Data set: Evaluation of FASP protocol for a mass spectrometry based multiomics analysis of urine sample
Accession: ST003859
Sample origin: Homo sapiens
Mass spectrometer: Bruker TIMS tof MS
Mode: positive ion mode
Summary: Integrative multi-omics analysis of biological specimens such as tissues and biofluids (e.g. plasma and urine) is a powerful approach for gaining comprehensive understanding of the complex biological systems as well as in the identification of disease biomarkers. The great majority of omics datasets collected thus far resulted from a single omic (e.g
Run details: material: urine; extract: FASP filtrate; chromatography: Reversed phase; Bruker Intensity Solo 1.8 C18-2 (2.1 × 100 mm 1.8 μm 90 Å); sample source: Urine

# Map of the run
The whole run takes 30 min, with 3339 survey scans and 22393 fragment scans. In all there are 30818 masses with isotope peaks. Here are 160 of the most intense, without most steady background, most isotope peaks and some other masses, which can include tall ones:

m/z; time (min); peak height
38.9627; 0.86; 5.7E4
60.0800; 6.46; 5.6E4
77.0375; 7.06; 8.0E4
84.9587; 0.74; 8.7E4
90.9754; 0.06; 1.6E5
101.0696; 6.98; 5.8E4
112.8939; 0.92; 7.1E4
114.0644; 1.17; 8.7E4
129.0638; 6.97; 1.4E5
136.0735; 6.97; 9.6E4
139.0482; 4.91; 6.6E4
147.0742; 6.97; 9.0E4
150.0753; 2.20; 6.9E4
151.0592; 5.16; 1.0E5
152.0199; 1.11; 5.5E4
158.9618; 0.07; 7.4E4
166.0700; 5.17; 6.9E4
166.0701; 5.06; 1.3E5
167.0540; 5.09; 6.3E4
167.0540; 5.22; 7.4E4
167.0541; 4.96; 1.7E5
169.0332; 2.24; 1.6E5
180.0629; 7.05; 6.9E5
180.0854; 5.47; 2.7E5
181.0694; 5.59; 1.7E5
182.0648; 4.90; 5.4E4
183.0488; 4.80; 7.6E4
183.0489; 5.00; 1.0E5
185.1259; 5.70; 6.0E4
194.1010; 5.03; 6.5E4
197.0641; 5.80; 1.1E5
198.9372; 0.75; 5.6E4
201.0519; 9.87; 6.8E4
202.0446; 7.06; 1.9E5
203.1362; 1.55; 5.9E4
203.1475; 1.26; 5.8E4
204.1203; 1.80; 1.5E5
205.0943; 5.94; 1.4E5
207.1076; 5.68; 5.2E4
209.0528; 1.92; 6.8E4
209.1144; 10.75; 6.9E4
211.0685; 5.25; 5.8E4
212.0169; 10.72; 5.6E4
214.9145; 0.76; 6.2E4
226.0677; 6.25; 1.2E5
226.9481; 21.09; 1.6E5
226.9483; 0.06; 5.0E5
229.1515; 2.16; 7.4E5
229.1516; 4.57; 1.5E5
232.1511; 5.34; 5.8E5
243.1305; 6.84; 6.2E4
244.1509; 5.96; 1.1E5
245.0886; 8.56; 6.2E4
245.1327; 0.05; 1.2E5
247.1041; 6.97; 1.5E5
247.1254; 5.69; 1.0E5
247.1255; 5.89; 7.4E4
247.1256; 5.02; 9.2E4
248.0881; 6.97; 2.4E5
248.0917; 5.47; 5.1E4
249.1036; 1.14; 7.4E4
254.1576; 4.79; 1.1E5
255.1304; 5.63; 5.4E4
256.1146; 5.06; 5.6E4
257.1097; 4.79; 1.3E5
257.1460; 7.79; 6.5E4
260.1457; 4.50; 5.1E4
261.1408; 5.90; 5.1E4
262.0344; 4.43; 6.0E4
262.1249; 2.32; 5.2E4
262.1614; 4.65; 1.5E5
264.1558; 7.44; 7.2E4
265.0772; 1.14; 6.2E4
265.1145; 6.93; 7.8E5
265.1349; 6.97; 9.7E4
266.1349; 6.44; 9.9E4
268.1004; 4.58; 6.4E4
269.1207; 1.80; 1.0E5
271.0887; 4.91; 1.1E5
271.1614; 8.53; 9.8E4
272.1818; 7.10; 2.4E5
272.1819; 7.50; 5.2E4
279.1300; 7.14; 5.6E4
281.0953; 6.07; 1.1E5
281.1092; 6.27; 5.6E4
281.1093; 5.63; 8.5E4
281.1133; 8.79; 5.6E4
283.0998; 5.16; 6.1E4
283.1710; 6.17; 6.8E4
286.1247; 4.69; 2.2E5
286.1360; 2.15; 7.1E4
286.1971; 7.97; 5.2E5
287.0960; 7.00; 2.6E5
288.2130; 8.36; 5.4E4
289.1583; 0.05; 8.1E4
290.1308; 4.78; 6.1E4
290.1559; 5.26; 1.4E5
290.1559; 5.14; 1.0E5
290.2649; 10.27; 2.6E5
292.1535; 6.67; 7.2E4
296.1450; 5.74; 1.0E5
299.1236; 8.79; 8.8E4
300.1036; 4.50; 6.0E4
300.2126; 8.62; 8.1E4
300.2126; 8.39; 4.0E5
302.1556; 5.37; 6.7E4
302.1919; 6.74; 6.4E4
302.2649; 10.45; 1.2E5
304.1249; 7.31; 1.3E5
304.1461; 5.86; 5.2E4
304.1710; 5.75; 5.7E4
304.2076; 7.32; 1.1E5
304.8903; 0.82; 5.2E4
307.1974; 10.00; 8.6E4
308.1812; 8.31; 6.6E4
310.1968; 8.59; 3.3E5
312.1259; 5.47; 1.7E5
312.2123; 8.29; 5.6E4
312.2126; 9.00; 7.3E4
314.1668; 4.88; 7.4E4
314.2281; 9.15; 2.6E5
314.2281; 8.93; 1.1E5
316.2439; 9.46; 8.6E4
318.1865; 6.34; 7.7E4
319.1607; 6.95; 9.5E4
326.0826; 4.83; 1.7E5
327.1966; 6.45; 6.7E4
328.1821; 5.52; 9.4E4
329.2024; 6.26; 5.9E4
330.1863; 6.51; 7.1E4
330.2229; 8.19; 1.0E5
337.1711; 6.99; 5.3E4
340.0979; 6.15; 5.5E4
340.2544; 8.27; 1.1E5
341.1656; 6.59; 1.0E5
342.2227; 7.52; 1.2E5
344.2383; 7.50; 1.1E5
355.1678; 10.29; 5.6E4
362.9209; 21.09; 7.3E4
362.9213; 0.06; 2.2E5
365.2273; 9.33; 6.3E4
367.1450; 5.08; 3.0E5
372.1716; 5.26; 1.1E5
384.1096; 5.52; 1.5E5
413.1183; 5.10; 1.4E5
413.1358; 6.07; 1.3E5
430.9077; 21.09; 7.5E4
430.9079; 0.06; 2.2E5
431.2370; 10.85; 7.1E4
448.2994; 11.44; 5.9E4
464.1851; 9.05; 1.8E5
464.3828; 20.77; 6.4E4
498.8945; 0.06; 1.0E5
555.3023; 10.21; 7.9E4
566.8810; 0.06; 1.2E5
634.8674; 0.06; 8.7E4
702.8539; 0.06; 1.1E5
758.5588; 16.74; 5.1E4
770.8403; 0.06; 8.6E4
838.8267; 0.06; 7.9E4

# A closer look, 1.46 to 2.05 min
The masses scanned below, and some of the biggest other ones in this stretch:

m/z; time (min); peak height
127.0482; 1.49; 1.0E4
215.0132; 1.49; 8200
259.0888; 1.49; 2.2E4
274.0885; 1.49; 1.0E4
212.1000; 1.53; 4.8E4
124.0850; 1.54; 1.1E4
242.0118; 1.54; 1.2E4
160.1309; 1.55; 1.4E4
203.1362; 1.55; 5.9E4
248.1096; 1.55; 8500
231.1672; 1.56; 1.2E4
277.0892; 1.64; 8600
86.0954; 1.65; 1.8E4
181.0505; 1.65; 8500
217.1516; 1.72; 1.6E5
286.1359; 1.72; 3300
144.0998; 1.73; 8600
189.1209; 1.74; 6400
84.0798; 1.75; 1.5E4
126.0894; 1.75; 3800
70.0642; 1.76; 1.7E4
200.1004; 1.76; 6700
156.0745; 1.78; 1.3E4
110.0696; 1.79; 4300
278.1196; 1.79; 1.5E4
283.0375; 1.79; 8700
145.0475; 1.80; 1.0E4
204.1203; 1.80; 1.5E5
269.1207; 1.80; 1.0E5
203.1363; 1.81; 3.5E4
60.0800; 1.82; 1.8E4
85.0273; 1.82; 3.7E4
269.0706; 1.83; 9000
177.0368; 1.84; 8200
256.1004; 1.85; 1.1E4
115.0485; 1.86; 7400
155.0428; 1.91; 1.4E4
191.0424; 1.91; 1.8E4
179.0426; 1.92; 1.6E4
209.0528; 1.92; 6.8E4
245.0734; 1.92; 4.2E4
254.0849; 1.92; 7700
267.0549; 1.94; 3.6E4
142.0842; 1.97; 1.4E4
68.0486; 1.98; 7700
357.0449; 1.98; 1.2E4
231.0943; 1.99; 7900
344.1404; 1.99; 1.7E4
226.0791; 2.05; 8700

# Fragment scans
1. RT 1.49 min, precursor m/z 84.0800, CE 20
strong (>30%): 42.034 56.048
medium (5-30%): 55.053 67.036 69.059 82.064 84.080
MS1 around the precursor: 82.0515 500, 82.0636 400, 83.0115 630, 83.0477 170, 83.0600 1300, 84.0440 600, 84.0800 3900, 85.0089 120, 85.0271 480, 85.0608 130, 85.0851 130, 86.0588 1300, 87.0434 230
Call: Composition C5H10N+; not identified further.
Annotated peaks:
  84.080: precursor
  56.048: C3H6N+
  55.053: C4H7+
  42.034: C2H4N+

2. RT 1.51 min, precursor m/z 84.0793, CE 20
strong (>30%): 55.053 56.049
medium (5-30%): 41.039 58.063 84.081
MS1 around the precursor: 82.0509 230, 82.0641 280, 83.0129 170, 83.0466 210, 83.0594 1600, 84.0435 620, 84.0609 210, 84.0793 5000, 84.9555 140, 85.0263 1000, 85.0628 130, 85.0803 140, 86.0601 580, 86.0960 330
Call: Composition C5H10N+; not identified further. May be an in-source fragment.
Annotated peaks:
  84.081: precursor
  58.063: C3H8N+
  56.049: C3H6N+
  55.053: C4H7+
  41.039: C3H5+

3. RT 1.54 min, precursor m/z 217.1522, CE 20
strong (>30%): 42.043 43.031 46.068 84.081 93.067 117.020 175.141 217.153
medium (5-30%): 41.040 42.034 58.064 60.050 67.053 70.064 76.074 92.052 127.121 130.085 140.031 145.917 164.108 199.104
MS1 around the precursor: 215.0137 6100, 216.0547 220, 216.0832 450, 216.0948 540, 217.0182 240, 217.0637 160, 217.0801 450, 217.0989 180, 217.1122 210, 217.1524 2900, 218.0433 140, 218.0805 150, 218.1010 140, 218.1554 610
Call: [M+H]+ of C10H20N2O3; best candidate, uncertain: N2-acetyl,N6,N6-dimethyllysine, CC(=O)NC(CCCCN(C)C)C(=O)O. A better scan would help confirm this.
Structure candidates for C10H20N2O3 [M+H]+, most likely first:
  N2-acetyl,N6,N6-dimethyllysine, CC(=O)NC(CCCCN(C)C)C(=O)O (66%)
  something else (34%)
Annotated peaks:
  217.153: precursor
  175.141: C8H19N2O2+
  164.108: C10H14NO+
  130.085: C6H12NO2+
  127.121: C7H15N2+
  84.081: C5H10N+
  76.074: C3H10NO+
  70.064: C4H8N+
  67.053: C5H7+
  58.064: C3H8N+
  42.034: C2H4N+
  41.040: C3H5+

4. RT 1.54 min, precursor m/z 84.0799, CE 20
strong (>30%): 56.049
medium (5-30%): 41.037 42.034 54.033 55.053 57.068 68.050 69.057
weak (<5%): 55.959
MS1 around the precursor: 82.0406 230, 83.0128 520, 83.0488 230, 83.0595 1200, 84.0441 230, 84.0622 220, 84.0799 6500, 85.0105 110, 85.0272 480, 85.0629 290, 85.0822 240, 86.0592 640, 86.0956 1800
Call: Composition C5H10N+; not identified further.
Annotated peaks:
  68.050: C4H6N+
  56.049: C3H6N+
  55.053: C4H7+
  54.033: C3H4N+
  42.034: C2H4N+
  41.037: C3H5+

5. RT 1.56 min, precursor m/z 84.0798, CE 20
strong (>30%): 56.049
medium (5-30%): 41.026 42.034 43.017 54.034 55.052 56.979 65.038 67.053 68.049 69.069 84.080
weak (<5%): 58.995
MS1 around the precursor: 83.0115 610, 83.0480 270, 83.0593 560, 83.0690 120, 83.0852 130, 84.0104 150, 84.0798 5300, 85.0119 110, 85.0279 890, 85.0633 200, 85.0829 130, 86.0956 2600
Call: Composition C5H10N+; not identified further. May be an in-source fragment.
Annotated peaks:
  84.080: precursor
  68.049: C4H6N+
  67.053: C5H7+
  56.049: C3H6N+
  55.052: C4H7+
  54.034: C3H4N+
  42.034: C2H4N+

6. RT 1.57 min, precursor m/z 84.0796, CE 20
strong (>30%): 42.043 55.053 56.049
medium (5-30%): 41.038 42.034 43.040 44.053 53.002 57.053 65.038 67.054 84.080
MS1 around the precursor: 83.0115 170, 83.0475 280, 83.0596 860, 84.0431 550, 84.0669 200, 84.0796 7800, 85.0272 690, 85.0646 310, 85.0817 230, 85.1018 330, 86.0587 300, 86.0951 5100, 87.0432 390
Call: Composition C5H10N+; not identified further. May be an in-source fragment.
Annotated peaks:
  84.080: precursor
  67.054: C5H7+
  56.049: C3H6N+
  55.053: C4H7+
  42.034: C2H4N+
  41.038: C3H5+

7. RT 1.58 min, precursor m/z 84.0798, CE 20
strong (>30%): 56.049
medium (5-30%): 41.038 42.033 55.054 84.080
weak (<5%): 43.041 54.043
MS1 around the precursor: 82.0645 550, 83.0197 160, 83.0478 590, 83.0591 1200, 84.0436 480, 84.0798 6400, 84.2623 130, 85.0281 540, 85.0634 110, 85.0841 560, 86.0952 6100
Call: Composition C5H10N+; not identified further. May be an in-source fragment.
Annotated peaks:
  84.080: precursor
  56.049: C3H6N+
  55.054: C4H7+
  42.033: C2H4N+
  41.038: C3H5+

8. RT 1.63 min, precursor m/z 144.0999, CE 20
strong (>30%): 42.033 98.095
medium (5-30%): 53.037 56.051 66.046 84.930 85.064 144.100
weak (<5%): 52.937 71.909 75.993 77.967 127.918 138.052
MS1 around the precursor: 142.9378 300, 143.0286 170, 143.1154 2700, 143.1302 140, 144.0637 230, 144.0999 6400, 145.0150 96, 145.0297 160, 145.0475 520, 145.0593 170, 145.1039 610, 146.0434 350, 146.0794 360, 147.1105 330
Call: Composition C7H14NO2+; not identified further.
Annotated peaks:
  144.100: precursor
  98.095: C6H12N+
  85.064: C5H9O+
  56.051: C3H6N+
  53.037: C4H5+
  42.033: C2H4N+

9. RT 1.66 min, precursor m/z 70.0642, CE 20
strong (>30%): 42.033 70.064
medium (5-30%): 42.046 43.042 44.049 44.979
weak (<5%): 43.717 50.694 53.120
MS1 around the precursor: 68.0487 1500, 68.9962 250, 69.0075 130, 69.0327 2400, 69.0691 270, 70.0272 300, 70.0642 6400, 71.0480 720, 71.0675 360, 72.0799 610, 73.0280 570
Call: Ion C4H8N+, likely [M+H]+ of C4H7N; structure open. A better scan would help confirm this.
Structure candidates for C4H7N [M+H]+, most likely first:
  Isobutyronitrile, CC(C)C#N (12%)
  Butyronitrile, CCCC#N (5%)
  something else (83%)
Annotated peaks:
  70.064: precursor
  44.049: C2H6N+
  42.033: C2H4N+

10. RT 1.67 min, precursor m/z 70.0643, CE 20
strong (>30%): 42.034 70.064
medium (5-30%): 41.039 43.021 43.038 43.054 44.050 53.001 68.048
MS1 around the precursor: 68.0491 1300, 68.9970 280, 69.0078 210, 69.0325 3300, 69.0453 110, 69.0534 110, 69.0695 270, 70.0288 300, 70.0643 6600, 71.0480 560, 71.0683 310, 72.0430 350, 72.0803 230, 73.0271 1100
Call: Ion formula probably C4H8N+. A better scan would help confirm this.
Annotated peaks:
  70.064: precursor
  44.050: C2H6N+
  43.054: C3H7+
  42.034: C2H4N+
  41.039: C3H5+

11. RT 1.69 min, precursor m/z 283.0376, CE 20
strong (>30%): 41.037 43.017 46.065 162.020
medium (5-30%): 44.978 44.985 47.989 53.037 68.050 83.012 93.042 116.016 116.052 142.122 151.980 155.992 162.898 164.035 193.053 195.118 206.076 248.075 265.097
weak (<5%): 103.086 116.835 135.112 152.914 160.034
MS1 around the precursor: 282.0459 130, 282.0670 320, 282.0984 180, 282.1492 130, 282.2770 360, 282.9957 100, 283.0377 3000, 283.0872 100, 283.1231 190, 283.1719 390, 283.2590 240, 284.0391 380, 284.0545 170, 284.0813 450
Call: Ion formula probably C8H15N2O5S2+. This ion alone may not settle the call.
Annotated peaks:
  193.053: C7H13O4S+
  164.035: C5H10NO3S+
  162.020: C5H8NO3S+
  155.992: C6H6NS2+
  135.112: C5H15N2O2+
  116.052: C5H10NS+
  116.016: C4H6NOS+
  103.086: C4H11N2O+
  83.012: C4H3O2+
  68.050: C4H6N+
  53.037: C4H5+
  46.065: C2H8N+
  44.978: CHS+
  43.017: C2H3O+
  41.037: C3H5+

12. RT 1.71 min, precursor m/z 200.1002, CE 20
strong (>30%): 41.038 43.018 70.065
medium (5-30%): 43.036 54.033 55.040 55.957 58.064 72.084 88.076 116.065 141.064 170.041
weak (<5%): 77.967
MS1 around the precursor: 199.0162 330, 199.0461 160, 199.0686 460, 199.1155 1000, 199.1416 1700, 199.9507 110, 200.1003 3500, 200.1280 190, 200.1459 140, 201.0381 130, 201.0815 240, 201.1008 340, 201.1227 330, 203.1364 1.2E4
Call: Tentatively Acetylcitrulline, CC(=O)NC(CCCNC(N)=O)C(=O)O or a related isomer (C8H15N3O4, [M+H-H2O]+). A better scan would help confirm this.
Structure candidates for C8H15N3O4 [M+H-H2O]+, most likely first:
  Acetylcitrulline, CC(=O)NC(CCCNC(N)=O)C(=O)O (36%)
  something else (64%)
Annotated peaks:
  141.064: C6H9N2O2+
  88.076: C4H10NO+
  70.065: C4H8N+
  58.064: C3H8N+
  54.033: C3H4N+
  43.018: C2H3O+
  41.038: C3H5+

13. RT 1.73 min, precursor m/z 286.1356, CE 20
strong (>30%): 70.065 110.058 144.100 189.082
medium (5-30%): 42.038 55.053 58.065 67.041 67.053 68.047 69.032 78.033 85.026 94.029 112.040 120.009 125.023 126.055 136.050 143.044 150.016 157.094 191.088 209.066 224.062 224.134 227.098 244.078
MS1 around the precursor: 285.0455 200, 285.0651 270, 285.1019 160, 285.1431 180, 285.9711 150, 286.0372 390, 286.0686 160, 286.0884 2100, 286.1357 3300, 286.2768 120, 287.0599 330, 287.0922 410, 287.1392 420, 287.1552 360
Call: Small ions: 112.040 C5H6NO2+, 70.065 C4H8N+, 58.065 C3H8N+, 55.053 C4H7+. Often a marker: 70.065 (proline immonium); isomers are possible. The spectrum may be mixed.

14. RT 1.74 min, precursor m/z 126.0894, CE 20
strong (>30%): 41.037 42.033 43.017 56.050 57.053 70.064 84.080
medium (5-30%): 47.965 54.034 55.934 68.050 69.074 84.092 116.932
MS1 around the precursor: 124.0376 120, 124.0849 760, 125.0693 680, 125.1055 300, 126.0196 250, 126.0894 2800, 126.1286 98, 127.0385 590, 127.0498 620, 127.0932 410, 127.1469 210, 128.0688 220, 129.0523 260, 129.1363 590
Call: Ion formula probably C7H12NO+.
Annotated peaks:
  84.080: C5H10N+
  70.064: C4H8N+
  68.050: C4H6N+
  56.050: C3H6N+
  54.034: C3H4N+
  43.017: C2H3O+
  42.033: C2H4N+
  41.037: C3H5+

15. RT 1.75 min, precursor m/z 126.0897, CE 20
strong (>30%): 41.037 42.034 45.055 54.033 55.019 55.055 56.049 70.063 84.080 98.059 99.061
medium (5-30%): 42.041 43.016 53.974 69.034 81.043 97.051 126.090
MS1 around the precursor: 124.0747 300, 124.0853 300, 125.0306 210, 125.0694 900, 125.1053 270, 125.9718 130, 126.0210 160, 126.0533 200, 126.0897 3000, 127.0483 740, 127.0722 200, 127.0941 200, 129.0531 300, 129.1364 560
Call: Ion formula probably C7H12NO+.
Annotated peaks:
  126.090: precursor
  98.059: C5H8NO+
  84.080: C5H10N+
  70.063: C4H8N+
  69.034: C4H5O+
  56.049: C3H6N+
  55.055: C4H7+
  55.019: C3H3O+
  54.033: C3H4N+
  43.016: C2H3O+
  42.034: C2H4N+
  41.037: C3H5+

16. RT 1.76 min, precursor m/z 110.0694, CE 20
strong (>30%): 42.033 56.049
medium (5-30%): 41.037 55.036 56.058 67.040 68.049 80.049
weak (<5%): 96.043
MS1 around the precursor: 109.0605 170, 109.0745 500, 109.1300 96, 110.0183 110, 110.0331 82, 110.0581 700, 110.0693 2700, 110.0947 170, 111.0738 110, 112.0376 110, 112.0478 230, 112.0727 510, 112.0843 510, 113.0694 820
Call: Ion C5H8N3+, likely [M+H]+ of C5H7N3; structure open. A better scan would help confirm this.
Annotated peaks:
  68.049: C4H6N+
  56.049: C3H6N+
  42.033: C2H4N+
  41.037: C3H5+

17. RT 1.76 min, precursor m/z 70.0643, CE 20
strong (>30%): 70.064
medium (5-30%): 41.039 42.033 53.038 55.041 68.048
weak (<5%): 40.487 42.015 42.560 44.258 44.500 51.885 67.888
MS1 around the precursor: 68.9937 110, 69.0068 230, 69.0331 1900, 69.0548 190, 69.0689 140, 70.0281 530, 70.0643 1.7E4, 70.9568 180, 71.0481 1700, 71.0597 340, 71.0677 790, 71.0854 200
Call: Ion C4H8N+, likely [M+H]+ of C4H7N; structure open. A better scan would help confirm this.
Structure candidates for C4H7N [M+H]+, most likely first:
  1-Pyrroline, C1=NCCC1 (14%)
  1-vinylaziridine, C=CN1CC1 (4%)
  2-methylcyclopropan-1-imine, CC1CC1=N (3%)
  something else (79%)
Annotated peaks:
  70.064: precursor
  53.038: C4H5+
  42.033: C2H4N+
  41.039: C3H5+

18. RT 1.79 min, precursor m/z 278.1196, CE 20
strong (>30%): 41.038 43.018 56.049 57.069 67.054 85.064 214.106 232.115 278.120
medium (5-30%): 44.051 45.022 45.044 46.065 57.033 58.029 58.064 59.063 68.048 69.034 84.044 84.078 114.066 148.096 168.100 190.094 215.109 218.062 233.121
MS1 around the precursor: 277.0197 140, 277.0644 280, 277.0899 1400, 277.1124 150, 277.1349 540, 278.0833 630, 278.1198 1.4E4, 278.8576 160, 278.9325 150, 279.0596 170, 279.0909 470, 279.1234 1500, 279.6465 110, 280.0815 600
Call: Ion C11H20NO7+, likely [M+H]+ of C11H19NO7; structure open.
Annotated peaks:
  278.120: precursor
  232.115: C10H18NO5+
  214.106: C10H16NO4+
  168.100: C9H14NO2+
  148.096: C6H14NO3+
  85.064: C5H9O+
  84.044: C4H6NO+
  69.034: C4H5O+
  68.048: C4H6N+
  67.054: C5H7+
  58.064: C3H8N+
  58.029: C2H4NO+
  57.069: C4H9+
  57.033: C3H5O+
  56.049: C3H6N+
  46.065: C2H8N+
  44.051: C2H6N+
  43.018: C2H3O+
  41.038: C3H5+

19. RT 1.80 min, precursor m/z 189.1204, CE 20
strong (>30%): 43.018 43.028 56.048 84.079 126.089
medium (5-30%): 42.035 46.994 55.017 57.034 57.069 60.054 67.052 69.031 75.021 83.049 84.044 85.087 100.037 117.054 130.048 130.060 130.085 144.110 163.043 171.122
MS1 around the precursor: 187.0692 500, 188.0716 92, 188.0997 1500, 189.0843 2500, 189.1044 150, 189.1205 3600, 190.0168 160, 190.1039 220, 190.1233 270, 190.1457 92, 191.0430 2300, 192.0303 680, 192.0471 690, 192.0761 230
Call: Ion formula probably C8H17N2O3+. Class: Carboxylic acids and derivatives.
Structure candidates, most likely first:
  N-alpha-acetyllysine, CC(=O)NC(CCCCN)C(=O)O as [M+H]+ (21%)
  1-acetylpiperidine-2-carboxylic acid, CC(=O)N1CCCCC1C(=O)O as [M+NH4]+ (7%)
  something else (72%)
Annotated peaks:
  130.085: C6H12NO2+
  130.048: C5H8NO3+
  126.089: C7H12NO+
  117.054: C5H9O3+
  100.037: C4H6NO2+
  84.079: C5H10N+
  84.044: C4H6NO+
  83.049: C5H7O+
  69.031: C4H5O+
  57.069: C4H9+
  57.034: C3H5O+
  56.048: C3H6N+
  55.017: C3H3O+
  43.018: C2H3O+
  42.035: C2H4N+

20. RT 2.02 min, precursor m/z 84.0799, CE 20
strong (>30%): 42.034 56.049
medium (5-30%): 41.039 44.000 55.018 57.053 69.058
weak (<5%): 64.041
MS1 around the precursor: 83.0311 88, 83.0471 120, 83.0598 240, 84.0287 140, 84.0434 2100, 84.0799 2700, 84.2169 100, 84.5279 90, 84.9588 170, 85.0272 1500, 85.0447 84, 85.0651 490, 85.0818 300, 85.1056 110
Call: Composition C5H10N+; not identified further.
Annotated peaks:
  56.049: C3H6N+
  42.034: C2H4N+
  41.039: C3H5+

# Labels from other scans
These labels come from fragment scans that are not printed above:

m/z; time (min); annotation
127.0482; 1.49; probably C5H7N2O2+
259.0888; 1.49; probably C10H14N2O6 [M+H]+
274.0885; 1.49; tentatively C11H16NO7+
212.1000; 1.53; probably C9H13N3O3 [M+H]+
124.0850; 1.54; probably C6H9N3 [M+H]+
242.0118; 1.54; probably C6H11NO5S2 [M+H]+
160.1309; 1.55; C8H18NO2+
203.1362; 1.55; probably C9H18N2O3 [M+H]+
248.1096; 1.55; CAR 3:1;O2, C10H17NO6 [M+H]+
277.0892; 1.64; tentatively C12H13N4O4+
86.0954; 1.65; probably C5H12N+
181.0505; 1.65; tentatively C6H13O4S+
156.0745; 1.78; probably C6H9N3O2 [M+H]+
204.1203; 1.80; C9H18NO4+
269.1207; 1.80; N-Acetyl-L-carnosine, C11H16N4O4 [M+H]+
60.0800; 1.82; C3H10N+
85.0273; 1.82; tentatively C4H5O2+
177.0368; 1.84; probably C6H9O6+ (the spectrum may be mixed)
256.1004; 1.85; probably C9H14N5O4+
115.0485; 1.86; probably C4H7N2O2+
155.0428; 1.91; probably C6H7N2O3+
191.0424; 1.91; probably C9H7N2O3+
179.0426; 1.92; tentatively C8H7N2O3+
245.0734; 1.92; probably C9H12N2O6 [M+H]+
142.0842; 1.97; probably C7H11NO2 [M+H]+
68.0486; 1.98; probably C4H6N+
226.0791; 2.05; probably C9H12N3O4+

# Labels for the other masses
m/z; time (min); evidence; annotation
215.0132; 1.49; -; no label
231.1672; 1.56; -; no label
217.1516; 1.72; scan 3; tentatively N2-acetyl,N6,N6-dimethyllysine, C10H20N2O3 [M+H]+
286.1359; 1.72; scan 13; no label
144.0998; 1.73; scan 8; C7H14NO2+
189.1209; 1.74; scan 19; tentatively C8H17N2O3+
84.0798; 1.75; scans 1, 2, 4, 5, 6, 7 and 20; C5H10N+
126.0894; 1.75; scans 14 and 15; tentatively C7H12NO+
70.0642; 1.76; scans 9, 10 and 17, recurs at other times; probably C4H7N [M+H]+ (perhaps background, or a peak's tail)
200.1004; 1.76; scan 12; tentatively Acetylcitrulline or an isomer, C8H15N3O4 [M+H-H2O]+
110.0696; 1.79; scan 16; probably C5H7N3 [M+H]+
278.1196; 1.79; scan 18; probably C11H19NO7 [M+H]+
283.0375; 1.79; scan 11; tentatively C8H15N2O5S2+
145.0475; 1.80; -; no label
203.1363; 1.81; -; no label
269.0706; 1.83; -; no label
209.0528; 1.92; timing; probably [M+H-2H2O]+ of the molecule that gives 245.0734 (C9H12N2O6)
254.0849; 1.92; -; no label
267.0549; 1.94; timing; probably [M+Na]+ of the molecule that gives 245.0734 (C9H12N2O6)
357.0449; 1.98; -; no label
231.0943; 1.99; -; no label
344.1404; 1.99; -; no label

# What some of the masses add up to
- At 1.92 min, 3 masses probably come from one molecule, C9H12N2O6: 245.0734 [M+H]+, 267.0549 [M+Na]+ and 209.0528 [M+H-2H2O]+.